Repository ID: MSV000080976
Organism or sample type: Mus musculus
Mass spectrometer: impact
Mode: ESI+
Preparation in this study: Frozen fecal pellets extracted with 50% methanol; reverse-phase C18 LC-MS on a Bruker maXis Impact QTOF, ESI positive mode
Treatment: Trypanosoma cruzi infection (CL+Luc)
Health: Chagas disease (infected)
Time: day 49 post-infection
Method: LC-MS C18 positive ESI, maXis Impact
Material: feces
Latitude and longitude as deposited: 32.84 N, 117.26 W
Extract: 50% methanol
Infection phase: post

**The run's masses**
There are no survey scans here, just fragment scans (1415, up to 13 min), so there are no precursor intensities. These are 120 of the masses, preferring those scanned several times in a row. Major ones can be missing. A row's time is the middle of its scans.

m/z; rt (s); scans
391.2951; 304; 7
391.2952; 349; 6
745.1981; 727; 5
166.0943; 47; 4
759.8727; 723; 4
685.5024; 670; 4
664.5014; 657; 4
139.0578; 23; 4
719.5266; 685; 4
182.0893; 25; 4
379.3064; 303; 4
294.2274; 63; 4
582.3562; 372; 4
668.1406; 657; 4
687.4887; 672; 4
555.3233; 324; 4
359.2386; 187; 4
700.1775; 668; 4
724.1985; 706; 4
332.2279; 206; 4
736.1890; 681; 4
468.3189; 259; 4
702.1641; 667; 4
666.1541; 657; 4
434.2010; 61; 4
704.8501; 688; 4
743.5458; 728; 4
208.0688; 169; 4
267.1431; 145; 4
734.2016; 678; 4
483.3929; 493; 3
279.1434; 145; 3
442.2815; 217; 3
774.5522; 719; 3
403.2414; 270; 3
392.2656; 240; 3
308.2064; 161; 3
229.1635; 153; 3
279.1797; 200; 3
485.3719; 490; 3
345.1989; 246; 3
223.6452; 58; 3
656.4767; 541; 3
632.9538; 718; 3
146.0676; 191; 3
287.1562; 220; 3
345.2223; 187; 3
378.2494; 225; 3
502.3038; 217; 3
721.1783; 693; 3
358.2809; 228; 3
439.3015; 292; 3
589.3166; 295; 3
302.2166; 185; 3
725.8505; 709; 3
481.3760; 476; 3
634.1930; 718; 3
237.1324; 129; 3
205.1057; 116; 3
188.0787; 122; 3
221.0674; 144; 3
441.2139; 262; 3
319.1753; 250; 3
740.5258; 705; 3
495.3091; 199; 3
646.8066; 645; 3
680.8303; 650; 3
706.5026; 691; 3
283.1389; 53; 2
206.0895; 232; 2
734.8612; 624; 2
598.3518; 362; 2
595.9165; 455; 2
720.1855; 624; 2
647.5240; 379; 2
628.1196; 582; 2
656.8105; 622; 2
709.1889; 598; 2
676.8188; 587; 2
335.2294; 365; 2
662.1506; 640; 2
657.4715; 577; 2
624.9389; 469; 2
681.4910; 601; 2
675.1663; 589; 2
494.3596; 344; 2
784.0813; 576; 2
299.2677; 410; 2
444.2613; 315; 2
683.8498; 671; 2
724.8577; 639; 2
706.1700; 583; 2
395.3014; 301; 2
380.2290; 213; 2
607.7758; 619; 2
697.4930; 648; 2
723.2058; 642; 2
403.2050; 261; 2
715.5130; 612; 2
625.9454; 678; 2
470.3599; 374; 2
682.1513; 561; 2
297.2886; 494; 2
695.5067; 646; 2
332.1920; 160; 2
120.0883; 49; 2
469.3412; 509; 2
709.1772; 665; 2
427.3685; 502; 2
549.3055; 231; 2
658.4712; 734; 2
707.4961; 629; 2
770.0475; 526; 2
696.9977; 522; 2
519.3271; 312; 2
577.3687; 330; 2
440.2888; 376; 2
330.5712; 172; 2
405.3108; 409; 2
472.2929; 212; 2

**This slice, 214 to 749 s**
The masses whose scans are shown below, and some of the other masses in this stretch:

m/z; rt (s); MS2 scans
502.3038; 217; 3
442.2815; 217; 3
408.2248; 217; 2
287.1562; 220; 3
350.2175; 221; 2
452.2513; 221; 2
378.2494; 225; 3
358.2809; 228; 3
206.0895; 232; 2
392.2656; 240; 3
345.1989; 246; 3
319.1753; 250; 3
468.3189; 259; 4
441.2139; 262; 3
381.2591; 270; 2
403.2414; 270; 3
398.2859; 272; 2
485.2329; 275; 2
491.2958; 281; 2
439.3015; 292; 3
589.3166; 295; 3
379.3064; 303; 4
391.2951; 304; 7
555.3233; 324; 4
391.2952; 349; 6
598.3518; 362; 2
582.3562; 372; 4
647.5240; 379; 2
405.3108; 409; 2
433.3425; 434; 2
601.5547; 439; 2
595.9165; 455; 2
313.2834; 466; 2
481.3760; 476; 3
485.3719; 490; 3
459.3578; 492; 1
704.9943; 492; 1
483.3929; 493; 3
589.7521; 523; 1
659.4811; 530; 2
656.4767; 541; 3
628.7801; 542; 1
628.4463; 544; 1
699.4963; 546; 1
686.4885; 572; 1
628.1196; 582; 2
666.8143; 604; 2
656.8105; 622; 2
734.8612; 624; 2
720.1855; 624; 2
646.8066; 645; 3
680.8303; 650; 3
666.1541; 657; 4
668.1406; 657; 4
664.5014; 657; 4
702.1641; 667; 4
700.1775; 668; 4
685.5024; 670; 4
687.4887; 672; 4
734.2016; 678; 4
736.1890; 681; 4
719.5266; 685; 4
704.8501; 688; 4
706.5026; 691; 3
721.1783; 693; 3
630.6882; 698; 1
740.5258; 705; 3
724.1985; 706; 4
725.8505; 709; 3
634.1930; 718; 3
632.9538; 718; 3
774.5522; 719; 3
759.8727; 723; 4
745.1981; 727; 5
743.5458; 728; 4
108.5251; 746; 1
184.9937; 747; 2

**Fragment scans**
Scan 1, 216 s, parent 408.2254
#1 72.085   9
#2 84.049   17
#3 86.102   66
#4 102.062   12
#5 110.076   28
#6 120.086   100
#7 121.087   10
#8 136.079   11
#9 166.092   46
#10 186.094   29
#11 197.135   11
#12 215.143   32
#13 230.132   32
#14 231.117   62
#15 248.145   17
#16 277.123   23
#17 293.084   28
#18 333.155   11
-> No annotation.

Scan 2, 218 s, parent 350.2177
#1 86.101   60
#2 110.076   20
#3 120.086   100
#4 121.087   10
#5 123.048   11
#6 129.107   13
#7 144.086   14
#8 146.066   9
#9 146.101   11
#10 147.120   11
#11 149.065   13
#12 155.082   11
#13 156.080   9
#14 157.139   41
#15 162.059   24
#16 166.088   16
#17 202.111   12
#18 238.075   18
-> Tentative composition C20H32NO2S+. This scan alone may not settle the call.
Fragment ions:
- 120.086 = C5H14NS+
- 123.048 = C4H11O2S+
- 144.086 = C7H14NS+
- 146.101 = C7H16NS+
- 147.120 = C8H19S+
- 149.065 = C6H13O2S+
- 162.059 = C6H12NO2S+
- 166.088 = C9H12NO2+

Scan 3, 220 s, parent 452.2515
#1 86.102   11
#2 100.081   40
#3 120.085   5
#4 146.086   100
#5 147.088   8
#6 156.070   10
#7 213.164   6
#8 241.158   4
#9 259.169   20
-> Tentative composition C20H38NO10+. This spectrum alone may not be enough to confirm it. Much of the strong signal is not assigned to this ion.

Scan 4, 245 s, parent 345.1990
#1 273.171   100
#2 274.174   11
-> Ranked ion formulas (unconfirmed): C20H29N2OS+, score 0.13.

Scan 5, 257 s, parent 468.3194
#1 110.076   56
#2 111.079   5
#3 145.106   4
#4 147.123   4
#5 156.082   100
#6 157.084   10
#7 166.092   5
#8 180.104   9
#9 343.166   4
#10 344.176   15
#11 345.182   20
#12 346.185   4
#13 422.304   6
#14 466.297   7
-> Tentative composition C28H42N3O3+. This scan alone may not settle the call.
Fragment ions:
- 156.082 = C11H10N+
- 180.104 = C10H14NO2+
Chance of each structure for C28H41N3O3 [M+H]+:
- CCC=CCC=CCC=CCC=CCC=CCCCCCC(=O)NC(Cc1ncc[nH]1)C(=O)O (15%)
- something else (85%)

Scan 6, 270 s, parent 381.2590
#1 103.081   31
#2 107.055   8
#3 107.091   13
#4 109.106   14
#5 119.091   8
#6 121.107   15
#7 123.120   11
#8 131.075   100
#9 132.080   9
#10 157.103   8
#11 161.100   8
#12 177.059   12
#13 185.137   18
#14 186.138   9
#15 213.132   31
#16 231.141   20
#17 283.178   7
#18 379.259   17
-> Fragments with one fitting formula: 157.103 C12H13+.

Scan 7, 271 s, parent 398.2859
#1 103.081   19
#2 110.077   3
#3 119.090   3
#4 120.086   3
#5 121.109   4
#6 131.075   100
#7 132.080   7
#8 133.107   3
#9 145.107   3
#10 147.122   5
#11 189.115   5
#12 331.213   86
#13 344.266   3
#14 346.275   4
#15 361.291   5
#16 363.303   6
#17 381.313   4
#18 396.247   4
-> Ranked ion formulas (unconfirmed): C21H40N3O2S+, score 0.11.

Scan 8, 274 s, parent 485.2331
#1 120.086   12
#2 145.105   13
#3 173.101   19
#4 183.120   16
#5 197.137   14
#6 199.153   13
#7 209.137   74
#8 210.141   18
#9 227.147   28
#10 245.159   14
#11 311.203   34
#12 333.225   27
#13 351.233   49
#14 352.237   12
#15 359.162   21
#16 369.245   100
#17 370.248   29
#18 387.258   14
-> Tentative composition C24H38O8P+.

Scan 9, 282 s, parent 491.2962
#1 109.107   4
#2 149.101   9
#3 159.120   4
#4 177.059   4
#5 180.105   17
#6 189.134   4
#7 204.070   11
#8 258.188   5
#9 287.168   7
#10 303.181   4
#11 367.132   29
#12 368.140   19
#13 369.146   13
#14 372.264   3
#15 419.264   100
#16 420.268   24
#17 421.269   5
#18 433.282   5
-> Ranked ion formulas (unconfirmed): C27H43N2O4S+, score 0.08.

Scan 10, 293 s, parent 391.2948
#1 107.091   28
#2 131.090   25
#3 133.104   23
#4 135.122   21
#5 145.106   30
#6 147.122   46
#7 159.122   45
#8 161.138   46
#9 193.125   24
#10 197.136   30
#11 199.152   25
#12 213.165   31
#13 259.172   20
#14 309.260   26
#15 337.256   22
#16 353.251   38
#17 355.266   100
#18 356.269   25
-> Unassigned.

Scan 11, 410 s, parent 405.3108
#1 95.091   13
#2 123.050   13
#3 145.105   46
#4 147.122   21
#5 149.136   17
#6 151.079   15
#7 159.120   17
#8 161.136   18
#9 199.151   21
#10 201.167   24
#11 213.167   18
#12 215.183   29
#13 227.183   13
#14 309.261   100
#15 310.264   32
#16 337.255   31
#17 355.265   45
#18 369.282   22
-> Tentative composition C27H42NaO+. Another ion of the same compound would help confirm this. Much of the strong signal is not assigned to this ion.

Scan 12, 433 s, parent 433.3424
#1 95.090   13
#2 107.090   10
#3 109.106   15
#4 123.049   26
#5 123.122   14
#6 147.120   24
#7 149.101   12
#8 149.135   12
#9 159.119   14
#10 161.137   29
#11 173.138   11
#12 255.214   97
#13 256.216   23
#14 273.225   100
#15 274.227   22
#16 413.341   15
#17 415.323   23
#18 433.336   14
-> Ranked ion formulas (unconfirmed): C26H45N2O3+, score 0.09.

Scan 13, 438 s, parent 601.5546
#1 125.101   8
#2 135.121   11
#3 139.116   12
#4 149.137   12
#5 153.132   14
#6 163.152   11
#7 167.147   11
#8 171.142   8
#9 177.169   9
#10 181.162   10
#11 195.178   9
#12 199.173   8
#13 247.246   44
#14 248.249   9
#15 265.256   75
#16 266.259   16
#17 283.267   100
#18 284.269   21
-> Ranked ion formulas (unconfirmed): C40H73O3+, score 0.10.

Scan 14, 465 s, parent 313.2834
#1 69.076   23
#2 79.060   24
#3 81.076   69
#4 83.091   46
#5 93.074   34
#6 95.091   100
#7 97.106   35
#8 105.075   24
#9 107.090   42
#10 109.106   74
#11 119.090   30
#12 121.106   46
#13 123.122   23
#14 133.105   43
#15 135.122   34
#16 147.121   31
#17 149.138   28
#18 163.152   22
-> Tentative composition C18H37N2O2+. This scan alone may not settle the call. Much of the strong signal is not assigned to this ion.

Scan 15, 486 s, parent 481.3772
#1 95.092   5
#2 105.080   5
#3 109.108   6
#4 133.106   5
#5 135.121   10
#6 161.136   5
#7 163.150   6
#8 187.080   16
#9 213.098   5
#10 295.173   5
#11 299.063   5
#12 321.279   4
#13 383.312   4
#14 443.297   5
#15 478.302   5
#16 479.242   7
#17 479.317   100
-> Likely siloxane background ion. This scan alone may not settle the call.

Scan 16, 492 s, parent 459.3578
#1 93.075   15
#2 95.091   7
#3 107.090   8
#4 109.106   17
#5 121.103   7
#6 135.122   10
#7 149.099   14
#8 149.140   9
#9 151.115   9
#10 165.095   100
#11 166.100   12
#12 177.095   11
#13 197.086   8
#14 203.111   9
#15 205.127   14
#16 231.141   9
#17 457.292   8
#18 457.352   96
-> Fragments with one fitting formula: 149.140 C5H17N4O+, 121.103 C9H13+.

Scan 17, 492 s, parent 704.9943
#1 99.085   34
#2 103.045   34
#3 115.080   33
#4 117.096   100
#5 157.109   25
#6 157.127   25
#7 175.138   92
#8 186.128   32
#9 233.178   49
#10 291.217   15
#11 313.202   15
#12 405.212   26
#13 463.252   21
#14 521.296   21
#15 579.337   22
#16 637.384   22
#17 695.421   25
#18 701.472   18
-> Ranked ion formulas (unconfirmed): C19H22BrF3KN4O14+, score 0.50.

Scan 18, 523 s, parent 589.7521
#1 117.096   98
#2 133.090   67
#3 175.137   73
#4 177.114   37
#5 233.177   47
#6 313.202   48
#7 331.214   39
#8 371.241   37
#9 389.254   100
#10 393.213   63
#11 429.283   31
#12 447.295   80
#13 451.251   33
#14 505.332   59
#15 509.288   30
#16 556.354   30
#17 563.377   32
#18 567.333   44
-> Unknown.

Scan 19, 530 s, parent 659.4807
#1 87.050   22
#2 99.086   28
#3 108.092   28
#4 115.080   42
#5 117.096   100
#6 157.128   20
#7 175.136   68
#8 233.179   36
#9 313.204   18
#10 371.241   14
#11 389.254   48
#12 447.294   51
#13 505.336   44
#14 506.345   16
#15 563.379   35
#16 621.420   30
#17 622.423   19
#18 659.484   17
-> Unknown.

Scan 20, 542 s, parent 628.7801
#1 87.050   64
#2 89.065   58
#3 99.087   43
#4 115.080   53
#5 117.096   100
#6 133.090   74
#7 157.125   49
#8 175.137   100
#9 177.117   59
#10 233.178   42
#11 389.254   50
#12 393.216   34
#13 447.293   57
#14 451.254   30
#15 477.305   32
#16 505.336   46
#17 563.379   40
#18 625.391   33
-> Likely siloxane background ion. This scan alone may not settle the call.

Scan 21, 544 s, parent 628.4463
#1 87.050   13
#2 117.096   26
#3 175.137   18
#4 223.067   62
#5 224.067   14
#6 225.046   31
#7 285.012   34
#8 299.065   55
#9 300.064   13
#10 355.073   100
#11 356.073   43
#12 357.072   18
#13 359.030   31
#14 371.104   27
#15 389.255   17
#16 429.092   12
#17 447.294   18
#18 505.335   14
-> Likely siloxane background ion.

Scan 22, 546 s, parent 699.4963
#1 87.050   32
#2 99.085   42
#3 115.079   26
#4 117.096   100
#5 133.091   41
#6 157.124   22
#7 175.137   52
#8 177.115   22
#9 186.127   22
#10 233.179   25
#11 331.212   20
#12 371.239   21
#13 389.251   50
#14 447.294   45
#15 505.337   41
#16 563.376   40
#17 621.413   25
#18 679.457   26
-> Fragments with one fitting formula: 157.124 C9H17O2+.

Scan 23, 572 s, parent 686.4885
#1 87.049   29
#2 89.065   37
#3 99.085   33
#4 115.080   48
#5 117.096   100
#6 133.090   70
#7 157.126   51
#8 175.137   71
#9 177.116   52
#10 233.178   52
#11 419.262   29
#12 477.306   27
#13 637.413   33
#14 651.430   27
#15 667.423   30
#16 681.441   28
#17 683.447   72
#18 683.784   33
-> Tentative composition C37H68NO10+. Another ion of the same compound would help confirm this.

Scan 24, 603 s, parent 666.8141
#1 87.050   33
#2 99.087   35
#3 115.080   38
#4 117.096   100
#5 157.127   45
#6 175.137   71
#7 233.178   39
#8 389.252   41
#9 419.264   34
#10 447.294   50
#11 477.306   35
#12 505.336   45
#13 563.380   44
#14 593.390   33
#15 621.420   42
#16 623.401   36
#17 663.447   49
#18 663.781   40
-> Likely inorganic or metal-containing ion. This scan alone may not settle the call.

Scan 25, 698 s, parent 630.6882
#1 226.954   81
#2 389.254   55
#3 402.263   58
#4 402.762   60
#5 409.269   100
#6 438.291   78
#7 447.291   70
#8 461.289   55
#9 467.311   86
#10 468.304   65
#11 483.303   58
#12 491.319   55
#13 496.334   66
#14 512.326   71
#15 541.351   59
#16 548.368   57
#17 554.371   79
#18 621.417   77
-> Likely inorganic or metal-containing ion. This scan alone may not settle the call.

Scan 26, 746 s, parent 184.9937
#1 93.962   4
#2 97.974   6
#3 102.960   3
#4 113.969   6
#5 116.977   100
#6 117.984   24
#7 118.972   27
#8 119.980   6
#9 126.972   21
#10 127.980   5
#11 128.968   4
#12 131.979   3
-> Likely inorganic or metal-containing ion.

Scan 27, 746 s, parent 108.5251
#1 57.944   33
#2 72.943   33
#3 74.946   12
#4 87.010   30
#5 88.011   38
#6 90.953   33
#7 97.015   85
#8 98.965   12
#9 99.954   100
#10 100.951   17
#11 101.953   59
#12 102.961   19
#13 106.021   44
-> Likely inorganic or metal-containing ion.

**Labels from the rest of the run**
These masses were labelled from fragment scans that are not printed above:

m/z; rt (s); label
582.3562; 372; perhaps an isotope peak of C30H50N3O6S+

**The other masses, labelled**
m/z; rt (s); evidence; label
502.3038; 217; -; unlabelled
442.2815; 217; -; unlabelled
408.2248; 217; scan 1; unlabelled
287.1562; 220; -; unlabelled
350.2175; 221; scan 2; tentatively C20H32NO2S+
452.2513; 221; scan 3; tentatively C20H38NO10+ (the spectrum may be mixed)
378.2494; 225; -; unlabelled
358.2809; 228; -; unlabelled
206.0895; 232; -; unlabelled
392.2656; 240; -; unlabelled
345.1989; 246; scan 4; unlabelled
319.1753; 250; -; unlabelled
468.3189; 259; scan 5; tentatively C28H42N3O3+
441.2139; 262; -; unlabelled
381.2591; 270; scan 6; unlabelled
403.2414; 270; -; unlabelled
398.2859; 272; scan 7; unlabelled
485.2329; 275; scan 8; tentatively C24H38O8P+
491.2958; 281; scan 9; unlabelled
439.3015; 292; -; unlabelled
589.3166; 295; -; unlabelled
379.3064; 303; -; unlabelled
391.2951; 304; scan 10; unlabelled
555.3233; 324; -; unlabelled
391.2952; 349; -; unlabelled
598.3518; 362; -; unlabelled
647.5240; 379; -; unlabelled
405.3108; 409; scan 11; tentatively C27H42NaO+ (the spectrum may be mixed)
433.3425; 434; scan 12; unlabelled
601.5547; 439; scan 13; unlabelled
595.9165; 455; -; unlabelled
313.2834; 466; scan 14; tentatively C18H37N2O2+ (the spectrum may be mixed)
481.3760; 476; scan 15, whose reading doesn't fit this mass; unlabelled
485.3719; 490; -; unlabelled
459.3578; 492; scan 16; unlabelled
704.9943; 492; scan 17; unlabelled
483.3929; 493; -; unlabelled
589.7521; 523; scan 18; unlabelled
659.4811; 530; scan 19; unlabelled
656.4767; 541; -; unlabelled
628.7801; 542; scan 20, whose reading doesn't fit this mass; probably a PEG-type polymer or detergent, in a series with steps of C2H4O
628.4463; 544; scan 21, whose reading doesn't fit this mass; probably a PEG-type polymer or detergent, in a series with steps of C2H4O
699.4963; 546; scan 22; unlabelled
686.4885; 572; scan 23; tentatively C37H68NO10+
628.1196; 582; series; probably a PEG-type polymer or detergent, in a series with steps of C2H4O
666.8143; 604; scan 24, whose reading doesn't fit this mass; probably a PEG-type polymer or detergent, in a series with steps of C2H4O
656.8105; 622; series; probably a PEG-type polymer or detergent, in a series with steps of C2H4O
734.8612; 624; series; probably a PEG-type polymer or detergent, in a series with steps of C2H4O
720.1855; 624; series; probably a PEG-type polymer or detergent, in a series with steps of C2H4O
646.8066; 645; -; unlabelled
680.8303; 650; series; probably a PEG-type polymer or detergent, in a series with steps of C2H4O
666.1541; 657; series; probably a PEG-type polymer or detergent, in a series with steps of C2H4O
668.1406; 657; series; probably a PEG-type polymer or detergent, in a series with steps of C2H4O
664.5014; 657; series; probably a PEG-type polymer or detergent, in a series with steps of C2H4O
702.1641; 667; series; probably a PEG-type polymer or detergent, in a series with steps of C2H4O
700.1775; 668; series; probably a PEG-type polymer or detergent, in a series with steps of C2H4O
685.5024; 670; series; probably a PEG-type polymer or detergent, in a series with steps of C2H4O
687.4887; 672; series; probably a PEG-type polymer or detergent, in a series with steps of C2H4O
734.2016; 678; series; probably a PEG-type polymer or detergent, in a series with steps of C2H4O
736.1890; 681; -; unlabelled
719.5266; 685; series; probably a PEG-type polymer or detergent, in a series with steps of C2H4O
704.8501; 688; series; probably a PEG-type polymer or detergent, in a series with steps of C2H4O
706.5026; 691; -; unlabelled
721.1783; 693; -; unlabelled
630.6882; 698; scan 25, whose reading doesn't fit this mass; unlabelled
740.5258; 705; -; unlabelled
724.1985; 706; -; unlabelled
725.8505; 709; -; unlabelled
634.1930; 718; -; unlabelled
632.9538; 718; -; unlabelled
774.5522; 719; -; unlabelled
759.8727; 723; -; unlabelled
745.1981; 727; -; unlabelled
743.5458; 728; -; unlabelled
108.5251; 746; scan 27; probably an inorganic or metal-containing ion
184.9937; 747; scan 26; probably an inorganic or metal-containing ion